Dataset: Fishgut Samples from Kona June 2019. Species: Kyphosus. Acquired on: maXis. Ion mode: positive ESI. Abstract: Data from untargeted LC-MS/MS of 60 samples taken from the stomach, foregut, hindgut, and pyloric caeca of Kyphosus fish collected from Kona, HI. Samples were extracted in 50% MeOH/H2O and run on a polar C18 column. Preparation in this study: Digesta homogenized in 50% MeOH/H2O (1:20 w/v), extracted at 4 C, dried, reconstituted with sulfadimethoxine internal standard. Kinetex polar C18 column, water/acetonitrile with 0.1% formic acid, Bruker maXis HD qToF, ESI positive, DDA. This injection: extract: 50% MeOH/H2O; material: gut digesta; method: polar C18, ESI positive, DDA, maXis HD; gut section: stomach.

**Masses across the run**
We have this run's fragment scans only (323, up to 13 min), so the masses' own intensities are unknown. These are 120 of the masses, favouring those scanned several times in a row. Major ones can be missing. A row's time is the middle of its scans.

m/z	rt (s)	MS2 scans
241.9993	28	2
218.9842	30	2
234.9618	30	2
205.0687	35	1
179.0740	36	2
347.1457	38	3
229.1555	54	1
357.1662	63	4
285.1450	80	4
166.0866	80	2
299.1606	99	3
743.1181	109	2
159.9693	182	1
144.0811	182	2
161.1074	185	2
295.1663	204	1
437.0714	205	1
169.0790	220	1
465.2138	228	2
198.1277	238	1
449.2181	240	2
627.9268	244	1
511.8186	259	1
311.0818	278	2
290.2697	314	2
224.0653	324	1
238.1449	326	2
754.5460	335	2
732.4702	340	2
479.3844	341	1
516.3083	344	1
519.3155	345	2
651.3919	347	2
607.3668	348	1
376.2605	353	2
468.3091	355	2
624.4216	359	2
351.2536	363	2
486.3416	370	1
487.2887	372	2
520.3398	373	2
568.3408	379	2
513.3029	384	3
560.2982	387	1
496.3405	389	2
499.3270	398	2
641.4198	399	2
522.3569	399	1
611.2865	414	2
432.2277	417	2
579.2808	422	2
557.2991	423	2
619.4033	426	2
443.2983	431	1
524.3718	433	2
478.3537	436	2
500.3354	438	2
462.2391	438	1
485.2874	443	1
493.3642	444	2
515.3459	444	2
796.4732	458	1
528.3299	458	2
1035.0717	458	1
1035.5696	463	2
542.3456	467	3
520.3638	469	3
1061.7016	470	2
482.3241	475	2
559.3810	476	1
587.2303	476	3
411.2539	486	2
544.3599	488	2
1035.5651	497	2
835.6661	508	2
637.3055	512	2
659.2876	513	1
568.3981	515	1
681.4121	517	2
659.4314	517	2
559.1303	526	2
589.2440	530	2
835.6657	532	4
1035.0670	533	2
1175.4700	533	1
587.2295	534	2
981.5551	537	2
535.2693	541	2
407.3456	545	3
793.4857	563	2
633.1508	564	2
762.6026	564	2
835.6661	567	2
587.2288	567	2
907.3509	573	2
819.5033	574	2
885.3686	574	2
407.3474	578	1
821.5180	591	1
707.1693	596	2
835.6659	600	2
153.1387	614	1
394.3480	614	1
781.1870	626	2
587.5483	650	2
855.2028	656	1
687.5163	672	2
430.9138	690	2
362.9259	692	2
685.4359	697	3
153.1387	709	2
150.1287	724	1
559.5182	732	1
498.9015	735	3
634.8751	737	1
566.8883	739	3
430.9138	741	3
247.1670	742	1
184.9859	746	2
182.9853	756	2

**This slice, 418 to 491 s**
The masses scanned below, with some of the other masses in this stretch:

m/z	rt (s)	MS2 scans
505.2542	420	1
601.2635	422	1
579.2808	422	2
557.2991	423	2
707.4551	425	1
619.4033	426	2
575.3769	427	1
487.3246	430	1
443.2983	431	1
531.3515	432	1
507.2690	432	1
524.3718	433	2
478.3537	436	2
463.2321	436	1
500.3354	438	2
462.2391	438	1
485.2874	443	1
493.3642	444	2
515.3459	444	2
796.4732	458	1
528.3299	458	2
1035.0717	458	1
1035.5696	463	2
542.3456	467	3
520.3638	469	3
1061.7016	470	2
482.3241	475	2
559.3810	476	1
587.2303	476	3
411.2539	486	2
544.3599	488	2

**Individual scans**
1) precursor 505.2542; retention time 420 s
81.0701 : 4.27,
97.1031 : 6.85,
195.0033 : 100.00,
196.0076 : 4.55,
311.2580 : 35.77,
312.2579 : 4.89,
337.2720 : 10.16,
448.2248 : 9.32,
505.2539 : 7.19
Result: Ion C22H43NaO9P+, likely [M+Na]+ of C22H43O9P; structure open.
Fragment ions: 81.0701 C6H9+; 195.0033 C3H9NaO6P+; 311.2580 C19H35O3+; 337.2720 C19H38NaO3+; 505.2539 C22H43NaO9P+ (precursor)

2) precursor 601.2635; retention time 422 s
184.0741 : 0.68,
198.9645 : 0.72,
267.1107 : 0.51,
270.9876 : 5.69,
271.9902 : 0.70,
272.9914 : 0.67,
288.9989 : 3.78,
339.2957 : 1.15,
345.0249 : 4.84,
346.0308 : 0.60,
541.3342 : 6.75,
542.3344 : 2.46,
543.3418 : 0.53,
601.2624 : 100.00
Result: Tentative composition C30H42NaO11+. A better scan would help confirm this.

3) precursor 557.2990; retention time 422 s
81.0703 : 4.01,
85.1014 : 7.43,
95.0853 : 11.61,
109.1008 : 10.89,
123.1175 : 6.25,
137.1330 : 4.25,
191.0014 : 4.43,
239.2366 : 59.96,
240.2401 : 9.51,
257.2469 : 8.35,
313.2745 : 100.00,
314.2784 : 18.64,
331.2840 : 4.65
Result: A weak lead: SQMG 16:0, C25H48O11S, [M+H]+.
Fragment ions: 81.0703 C6H9+; 85.1014 C6H13+; 95.0853 C7H11+; 109.1008 C8H13+; 123.1175 C9H15+; 137.1330 C10H17+; 191.0014 C6H7O5S+; 239.2366 C16H31O+; 257.2469 C16H33O2+; 313.2745 C19H37O3+; 331.2840 C19H39O4+

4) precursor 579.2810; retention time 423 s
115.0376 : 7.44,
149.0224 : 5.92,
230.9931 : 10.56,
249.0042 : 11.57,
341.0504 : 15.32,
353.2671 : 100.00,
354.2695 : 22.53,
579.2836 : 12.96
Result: Appears at about the same time as scan 3, and together they fit one molecule, C25H48O11S, as [M+H]+ there and [M+Na]+ here. Probably SQMG 16:0, C25H48O11S, as [M+Na]+.
Fragment ions: 115.0376 C3H8NaO3+; 341.0504 C9H18NaO10S+; 353.2671 C19H38NaO4+; 579.2836 C25H48NaO11S+ (precursor)

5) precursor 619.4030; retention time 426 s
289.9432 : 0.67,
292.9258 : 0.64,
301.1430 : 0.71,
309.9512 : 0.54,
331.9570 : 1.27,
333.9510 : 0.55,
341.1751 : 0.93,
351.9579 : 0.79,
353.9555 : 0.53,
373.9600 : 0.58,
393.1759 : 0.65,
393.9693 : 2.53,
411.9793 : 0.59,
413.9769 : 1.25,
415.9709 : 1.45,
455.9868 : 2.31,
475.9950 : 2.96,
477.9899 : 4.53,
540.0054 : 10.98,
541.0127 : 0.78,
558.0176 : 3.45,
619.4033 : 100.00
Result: Tentative composition C30H60NaO11+.

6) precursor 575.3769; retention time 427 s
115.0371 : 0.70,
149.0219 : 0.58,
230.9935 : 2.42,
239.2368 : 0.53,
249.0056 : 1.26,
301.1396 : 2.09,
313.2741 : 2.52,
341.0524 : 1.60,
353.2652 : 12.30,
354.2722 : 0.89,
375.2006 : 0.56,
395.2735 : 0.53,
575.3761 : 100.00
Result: Not annotated.

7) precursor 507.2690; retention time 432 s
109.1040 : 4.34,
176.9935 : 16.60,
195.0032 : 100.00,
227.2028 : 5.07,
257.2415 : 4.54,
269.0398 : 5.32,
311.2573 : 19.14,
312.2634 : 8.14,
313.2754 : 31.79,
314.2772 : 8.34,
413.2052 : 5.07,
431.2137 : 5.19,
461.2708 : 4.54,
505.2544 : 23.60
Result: Probably LPG 16:0, C22H45O9P, as [M+Na]+.
Fragment ions: 176.9935 C3H7NaO5P+; 195.0032 C3H9NaO6P+; 313.2754 C19H37O3+

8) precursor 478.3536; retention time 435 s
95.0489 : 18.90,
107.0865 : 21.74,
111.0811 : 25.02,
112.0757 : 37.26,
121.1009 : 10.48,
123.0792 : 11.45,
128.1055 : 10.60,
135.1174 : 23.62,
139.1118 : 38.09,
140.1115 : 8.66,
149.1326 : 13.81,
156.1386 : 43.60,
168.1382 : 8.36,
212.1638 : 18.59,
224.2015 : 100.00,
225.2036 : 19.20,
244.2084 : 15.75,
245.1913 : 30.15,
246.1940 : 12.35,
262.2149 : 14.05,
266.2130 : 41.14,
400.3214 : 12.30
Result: Low-mass fragments fit 156.1386 C9H18NO+, 149.1326 C11H17+, 135.1174 C10H15+, 121.1009 C9H13+, 111.0811 C7H11O+, 107.0865 C8H11+.

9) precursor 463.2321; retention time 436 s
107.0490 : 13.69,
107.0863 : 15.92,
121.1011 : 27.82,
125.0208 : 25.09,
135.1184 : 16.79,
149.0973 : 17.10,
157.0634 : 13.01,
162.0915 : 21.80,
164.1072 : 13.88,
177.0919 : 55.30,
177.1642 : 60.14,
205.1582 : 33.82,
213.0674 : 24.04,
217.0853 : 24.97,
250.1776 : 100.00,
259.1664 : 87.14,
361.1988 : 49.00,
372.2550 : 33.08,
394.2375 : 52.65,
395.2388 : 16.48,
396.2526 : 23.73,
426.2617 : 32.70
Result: Low-mass fragments fit 164.1072 C10H14NO+, 121.1011 C9H13+, 107.0863 C8H11+.

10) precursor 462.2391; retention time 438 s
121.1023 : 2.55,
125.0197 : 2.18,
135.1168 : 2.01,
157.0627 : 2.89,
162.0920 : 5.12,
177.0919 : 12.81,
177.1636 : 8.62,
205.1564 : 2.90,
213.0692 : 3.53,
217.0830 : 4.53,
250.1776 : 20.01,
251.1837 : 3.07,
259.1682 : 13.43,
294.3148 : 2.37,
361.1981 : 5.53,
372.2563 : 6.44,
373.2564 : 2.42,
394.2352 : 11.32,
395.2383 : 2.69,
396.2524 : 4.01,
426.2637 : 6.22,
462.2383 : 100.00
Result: Mass differences fit HCl to 426.2637. Low-mass fragments fit 135.1168 C10H15+.

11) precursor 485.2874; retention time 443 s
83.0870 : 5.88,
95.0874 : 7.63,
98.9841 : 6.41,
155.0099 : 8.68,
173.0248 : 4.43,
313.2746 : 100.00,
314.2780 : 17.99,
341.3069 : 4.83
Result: A weak lead: LPG 16:0, C22H45O9P, [M+H]+.
Fragment ions: 98.9841 H4O4P+; 155.0099 C3H8O5P+; 313.2746 C19H37O3+; 341.3069 C21H41O3+

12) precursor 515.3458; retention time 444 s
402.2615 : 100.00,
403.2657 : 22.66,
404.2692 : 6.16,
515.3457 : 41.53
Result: Ion formula C28H48N2NaO5+; adduct and structure open. This ion alone may not settle the call.
Fragment ions: 402.2615 C22H37NNaO4+; 515.3457 C28H48N2NaO5+ (precursor)

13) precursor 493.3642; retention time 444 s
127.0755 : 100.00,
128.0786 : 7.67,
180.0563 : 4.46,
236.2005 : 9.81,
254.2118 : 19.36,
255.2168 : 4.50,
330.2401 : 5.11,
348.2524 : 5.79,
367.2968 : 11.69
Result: Ion C28H49N2O5+, likely [M+H]+ of C28H48N2O5; structure open. Class: Carboxylic acids and derivatives.
Fragment ions: 127.0755 C7H11O2+; 236.2005 C15H26NO+; 254.2118 C15H28NO2+; 348.2524 C21H34NO3+; 367.2968 C21H39N2O3+

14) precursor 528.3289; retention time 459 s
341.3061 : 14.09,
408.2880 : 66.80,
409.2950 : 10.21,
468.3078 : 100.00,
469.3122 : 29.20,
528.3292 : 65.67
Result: Ion C29H47NNaO6+, likely [M+Na]+ of C29H47NO6; structure open. Class: Steroids and steroid derivatives.
Structure candidates for C29H47NO6 [M+Na]+, most likely first: COC(=O)CCC(C)C1CCC2C3C(OC(C)=O)CC4CC(N)CCC4(C)C3CC(OC(C)=O)C12C 0.46; CC(=O)OC1CC2CCC3C4CCC(C(=O)O)C4(C)CC(NCCC(C)C)C3C2(C)CC1OC(C)=O 0.05; not listed 0.49
Fragment ions: 341.3061 C21H41O3+; 408.2880 C25H39NNaO2+; 468.3078 C27H43NNaO4+ (loss of C2H4O2); 528.3292 C29H47NNaO6+ (precursor)

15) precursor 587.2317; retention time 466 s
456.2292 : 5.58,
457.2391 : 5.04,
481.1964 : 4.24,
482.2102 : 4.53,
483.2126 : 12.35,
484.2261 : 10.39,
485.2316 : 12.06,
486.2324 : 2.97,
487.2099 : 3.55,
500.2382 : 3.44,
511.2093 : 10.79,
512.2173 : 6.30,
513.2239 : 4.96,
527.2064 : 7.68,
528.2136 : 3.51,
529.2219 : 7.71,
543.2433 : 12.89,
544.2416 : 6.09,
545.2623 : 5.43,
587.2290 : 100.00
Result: Formula candidates: C30H34F3N4O3S+, score 0.10. Mass differences fit CO2 to 543.2433.

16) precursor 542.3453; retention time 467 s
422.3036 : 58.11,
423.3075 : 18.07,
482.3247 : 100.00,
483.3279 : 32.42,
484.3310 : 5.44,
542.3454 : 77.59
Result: Ion C30H49NNaO6+, likely [M+Na]+ of C30H49NO6; structure open.
Structure candidates for C30H49NO6 [M+Na]+, most likely first: CCOC(=O)NCCC(C)C1CCC2C3C(OC(C)=O)CC4CC(OC(C)=O)CCC4(C)C3CCC12C 0.06; COC(=O)C1(OC(C)=O)CC2(C)C(CCC3C2CCC2(C)C(NCCC(C)C)CCC32)CC1OC(C)=O 0.06; CCCCCC(CCC)CC(CC(OC(C)=O)C1(Cc2ccc(O)c(OC)c2)CCNCC1)OC(C)=O 0.05; COC(=O)C1CCC2C3CCC4CC(OC(C)=O)C(OC(C)=O)CC4(C)C3C(NCCC(C)C)CC12C 0.04; not listed 0.79
Fragment ions: 422.3036 C26H41NNaO2+; 482.3247 C28H45NNaO4+ (loss of C2H4O2); 542.3454 C30H49NNaO6+ (precursor)

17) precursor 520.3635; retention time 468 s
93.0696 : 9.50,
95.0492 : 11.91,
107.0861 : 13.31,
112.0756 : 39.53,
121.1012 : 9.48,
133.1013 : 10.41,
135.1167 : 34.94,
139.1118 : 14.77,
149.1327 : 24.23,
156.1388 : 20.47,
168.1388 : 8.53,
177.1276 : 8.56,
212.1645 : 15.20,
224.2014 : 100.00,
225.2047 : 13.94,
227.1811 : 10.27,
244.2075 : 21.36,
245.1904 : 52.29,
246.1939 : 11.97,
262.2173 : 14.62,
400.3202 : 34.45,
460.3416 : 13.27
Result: Comes out with scan 16, and together they fit one molecule, C30H49NO6, as [M+Na]+ there and [M+H]+ here. That would make the ion C30H50NO6+.
Fragment ions: 93.0696 C7H9+; 95.0492 C6H7O+; 107.0861 C8H11+; 112.0756 C6H10NO+; 121.1012 C9H13+; 133.1013 C10H13+; 135.1167 C10H15+; 139.1118 C9H15O+; 149.1327 C11H17+; 156.1388 C9H18NO+; 168.1388 C10H18NO+; 177.1276 C12H17O+; 212.1645 C12H22NO2+; 224.2014 C14H26NO+; 244.2075 C17H26N+; 245.1904 C17H25O+; 262.2173 C17H28NO+; 400.3202 C26H42NO2+; 460.3416 C28H46NO4+ (loss of C2H4O2)

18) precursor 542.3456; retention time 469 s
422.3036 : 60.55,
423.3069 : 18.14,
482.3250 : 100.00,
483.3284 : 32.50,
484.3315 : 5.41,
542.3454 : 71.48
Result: Ion C30H49NNaO6+, likely [M+Na]+ of C30H49NO6; structure open.
Structure candidates for C30H49NO6 [M+Na]+, most likely first: CCOC(=O)NCCC(C)C1CCC2C3C(OC(C)=O)CC4CC(OC(C)=O)CCC4(C)C3CCC12C 0.06; COC(=O)C1(OC(C)=O)CC2(C)C(CCC3C2CCC2(C)C(NCCC(C)C)CCC32)CC1OC(C)=O 0.06; CCCCCC(CCC)CC(CC(OC(C)=O)C1(Cc2ccc(O)c(OC)c2)CCNCC1)OC(C)=O 0.05; COC(=O)C1CCC2C3CCC4CC(OC(C)=O)C(OC(C)=O)CC4(C)C3C(NCCC(C)C)CC12C 0.04; not listed 0.79
Fragment ions: 422.3036 C26H41NNaO2+; 482.3250 C28H45NNaO4+ (loss of C2H4O2); 542.3454 C30H49NNaO6+ (precursor)

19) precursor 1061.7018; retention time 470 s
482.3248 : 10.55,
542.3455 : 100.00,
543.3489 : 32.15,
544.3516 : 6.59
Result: Appears at about the same time as scan 16, and the two masses fit one molecule, C30H49NO6, as [M+Na]+ there and [2M+Na]+ here. The ion is then C60H98N2NaO12+.

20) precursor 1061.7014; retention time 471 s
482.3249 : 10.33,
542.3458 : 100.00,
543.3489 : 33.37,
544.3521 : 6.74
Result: Appears at about the same time as scan 16, and together they fit one molecule, C30H49NO6, as [M+Na]+ there and [2M+Na]+ here. So this ion is probably C60H98N2NaO12+.

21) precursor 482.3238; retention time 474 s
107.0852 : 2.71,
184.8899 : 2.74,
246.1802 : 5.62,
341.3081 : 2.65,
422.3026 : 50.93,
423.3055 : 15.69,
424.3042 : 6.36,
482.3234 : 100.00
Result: Mass differences fit C2H4O2 to 422.3026. Low-mass fragments fit 107.0852 C8H11+.

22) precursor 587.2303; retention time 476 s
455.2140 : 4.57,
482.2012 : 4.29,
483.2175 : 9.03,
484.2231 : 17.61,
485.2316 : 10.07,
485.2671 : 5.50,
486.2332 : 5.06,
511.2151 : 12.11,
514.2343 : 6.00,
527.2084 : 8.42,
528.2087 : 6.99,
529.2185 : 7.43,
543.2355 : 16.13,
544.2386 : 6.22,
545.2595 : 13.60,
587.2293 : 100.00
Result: Tentative composition C35H31N4O5+. This ion alone may not settle the call.

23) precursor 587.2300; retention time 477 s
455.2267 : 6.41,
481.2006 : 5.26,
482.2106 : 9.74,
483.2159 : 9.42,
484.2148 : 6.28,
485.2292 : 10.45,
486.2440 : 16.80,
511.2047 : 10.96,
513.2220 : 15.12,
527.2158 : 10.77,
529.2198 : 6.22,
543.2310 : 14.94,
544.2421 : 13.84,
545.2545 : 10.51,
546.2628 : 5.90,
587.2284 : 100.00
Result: Tentative composition C35H31N4O5+. This ion alone may not settle the call.

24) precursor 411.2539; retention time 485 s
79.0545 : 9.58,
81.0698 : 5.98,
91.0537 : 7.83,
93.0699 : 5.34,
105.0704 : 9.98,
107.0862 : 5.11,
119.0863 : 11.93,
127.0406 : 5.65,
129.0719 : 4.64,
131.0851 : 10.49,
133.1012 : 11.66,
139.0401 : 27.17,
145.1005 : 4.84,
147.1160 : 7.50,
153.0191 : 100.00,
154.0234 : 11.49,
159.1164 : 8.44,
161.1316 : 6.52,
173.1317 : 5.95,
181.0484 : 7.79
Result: Tentatively CCC=CCC=CCC=CCC=CCC=CCCCC(=O)c1c(O)cc(O)cc1O or a related isomer (C26H34O4, [M+H]+).
Structure candidates, most likely first: CCC=CCC=CCC=CCC=CCC=CCCCC(=O)c1c(O)cc(O)cc1O as [M+H]+ 0.31; CCCC(O)CC=CCC=CCC=CCC=CCCCC(=O)c1c(O)cc(O)cc1O as [M+H-H2O]+ 0.03; not listed 0.66
Fragment ions: 79.0545 C6H7+; 81.0698 C6H9+; 91.0537 C7H7+; 93.0699 C7H9+; 105.0704 C8H9+; 107.0862 C8H11+; 119.0863 C9H11+; 131.0851 C10H11+; 133.1012 C10H13+; 139.0401 C7H7O3+; 145.1005 C11H13+; 153.0191 C7H5O4+; 159.1164 C12H15+

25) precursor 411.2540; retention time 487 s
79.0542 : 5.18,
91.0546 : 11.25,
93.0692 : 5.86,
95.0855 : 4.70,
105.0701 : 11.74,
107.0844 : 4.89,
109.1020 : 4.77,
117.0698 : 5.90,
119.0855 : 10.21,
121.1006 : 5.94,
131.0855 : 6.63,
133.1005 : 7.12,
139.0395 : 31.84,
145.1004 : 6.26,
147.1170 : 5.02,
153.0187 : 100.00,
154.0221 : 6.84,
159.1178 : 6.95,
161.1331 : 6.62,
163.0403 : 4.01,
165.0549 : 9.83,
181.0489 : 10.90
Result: Tentatively CCC=CCC=CCC=CCC=CCC=CCCCC(=O)c1c(O)cc(O)cc1O or a related isomer (C26H34O4, [M+H]+).
Structure candidates, most likely first: CCC=CCC=CCC=CCC=CCC=CCCCC(=O)c1c(O)cc(O)cc1O as [M+H]+ 0.31; CCCC(O)CC=CCC=CCC=CCC=CCCCC(=O)c1c(O)cc(O)cc1O as [M+H-H2O]+ 0.03; not listed 0.66
Fragment ions: 79.0542 C6H7+; 91.0546 C7H7+; 93.0692 C7H9+; 95.0855 C7H11+; 105.0701 C8H9+; 109.1020 C8H13+; 117.0698 C9H9+; 119.0855 C9H11+; 121.1006 C9H13+; 131.0855 C10H11+; 133.1005 C10H13+; 139.0395 C7H7O3+; 147.1170 C11H15+; 153.0187 C7H5O4+; 159.1178 C12H15+; 161.1331 C12H17+; 163.0403 C9H7O3+; 165.0549 C9H9O3+; 181.0489 C9H9O4+

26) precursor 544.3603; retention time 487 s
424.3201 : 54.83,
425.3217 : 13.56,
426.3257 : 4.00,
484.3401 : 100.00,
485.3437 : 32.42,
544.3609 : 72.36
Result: Ion C30H51NNaO6+, likely [M+Na]+ of C30H51NO6; structure open. Class: Steroids and steroid derivatives.
Fragment ions: 484.3401 C28H47NNaO4+ (loss of C2H4O2); 544.3609 C30H51NNaO6+ (precursor)

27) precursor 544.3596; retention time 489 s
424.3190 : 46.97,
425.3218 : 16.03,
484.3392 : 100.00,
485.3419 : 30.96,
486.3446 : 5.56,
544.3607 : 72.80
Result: Ion C30H51NNaO6+, likely [M+Na]+ of C30H51NO6; structure open. Class: Steroids and steroid derivatives.
Fragment ions: 424.3190 C26H43NNaO2+; 484.3392 C28H47NNaO4+ (loss of C2H4O2); 544.3607 C30H51NNaO6+ (precursor)

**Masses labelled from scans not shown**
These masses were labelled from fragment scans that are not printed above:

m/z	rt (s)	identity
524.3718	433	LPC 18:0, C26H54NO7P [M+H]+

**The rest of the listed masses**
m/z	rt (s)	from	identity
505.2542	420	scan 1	probably C22H43O9P [M+Na]+
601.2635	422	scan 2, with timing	tentatively C30H42NaO11+, though it may just be [M+2Na-H]+ of the molecule that gives 579.2808 (likely SQMG 16:0)
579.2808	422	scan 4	likely SQMG 16:0, C25H48O11S [M+Na]+
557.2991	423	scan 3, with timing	probably [M+H]+ of the molecule that gives 579.2808 (likely SQMG 16:0)
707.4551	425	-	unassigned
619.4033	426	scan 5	tentatively C30H60NaO11+, in a PEG-type series, so probably a contaminant
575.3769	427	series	probably an ethoxylated polymer, in a series with steps of C2H4O
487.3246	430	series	probably an ethoxylated polymer, in a series with steps of C2H4O
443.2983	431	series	probably an ethoxylated polymer, in a series with steps of C2H4O
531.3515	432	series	probably an ethoxylated polymer, in a series with steps of C2H4O
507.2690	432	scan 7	likely LPG 16:0, C22H45O9P [M+Na]+
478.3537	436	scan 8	unassigned
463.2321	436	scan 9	unassigned
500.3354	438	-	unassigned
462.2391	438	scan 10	unassigned
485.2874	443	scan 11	tentatively LPG 16:0, C22H45O9P [M+H]+
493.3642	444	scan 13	probably C28H48N2O5 [M+H]+
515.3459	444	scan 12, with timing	probably [M+Na]+ of the molecule that gives 493.3642 (C28H48N2O5)
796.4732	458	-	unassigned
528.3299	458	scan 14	probably C29H47NO6 [M+Na]+
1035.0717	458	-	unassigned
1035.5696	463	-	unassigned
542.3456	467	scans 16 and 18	probably C30H49NO6 [M+Na]+
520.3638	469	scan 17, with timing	probably [M+H]+ of the molecule that gives 542.3456 (C30H49NO6)
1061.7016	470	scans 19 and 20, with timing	probably [2M+Na]+ of the molecule that gives 542.3456 (C30H49NO6)
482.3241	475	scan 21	unassigned
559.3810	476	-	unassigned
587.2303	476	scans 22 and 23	tentatively C35H31N4O5+
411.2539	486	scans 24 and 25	tentatively CCC=CCC=CCC=CCC=CCC=CCCCC(=O)c1c(O)cc(O)cc1O or an isomer, C26H34O4 [M+H]+
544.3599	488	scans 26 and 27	probably C30H51NO6 [M+Na]+

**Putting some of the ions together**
- At 422 s, 2 masses probably come from one molecule, likely SQMG 16:0 (C25H48O11S): 579.2808 [M+Na]+ and 557.2991 [M+H]+.
- At 444 s, 2 masses probably come from one molecule, C28H48N2O5: 493.3642 [M+H]+ and 515.3459 [M+Na]+.
- At 467 s, 3 masses probably come from one molecule, C30H49NO6: 542.3456 [M+Na]+, 520.3638 [M+H]+ and 1061.7016 [2M+Na]+.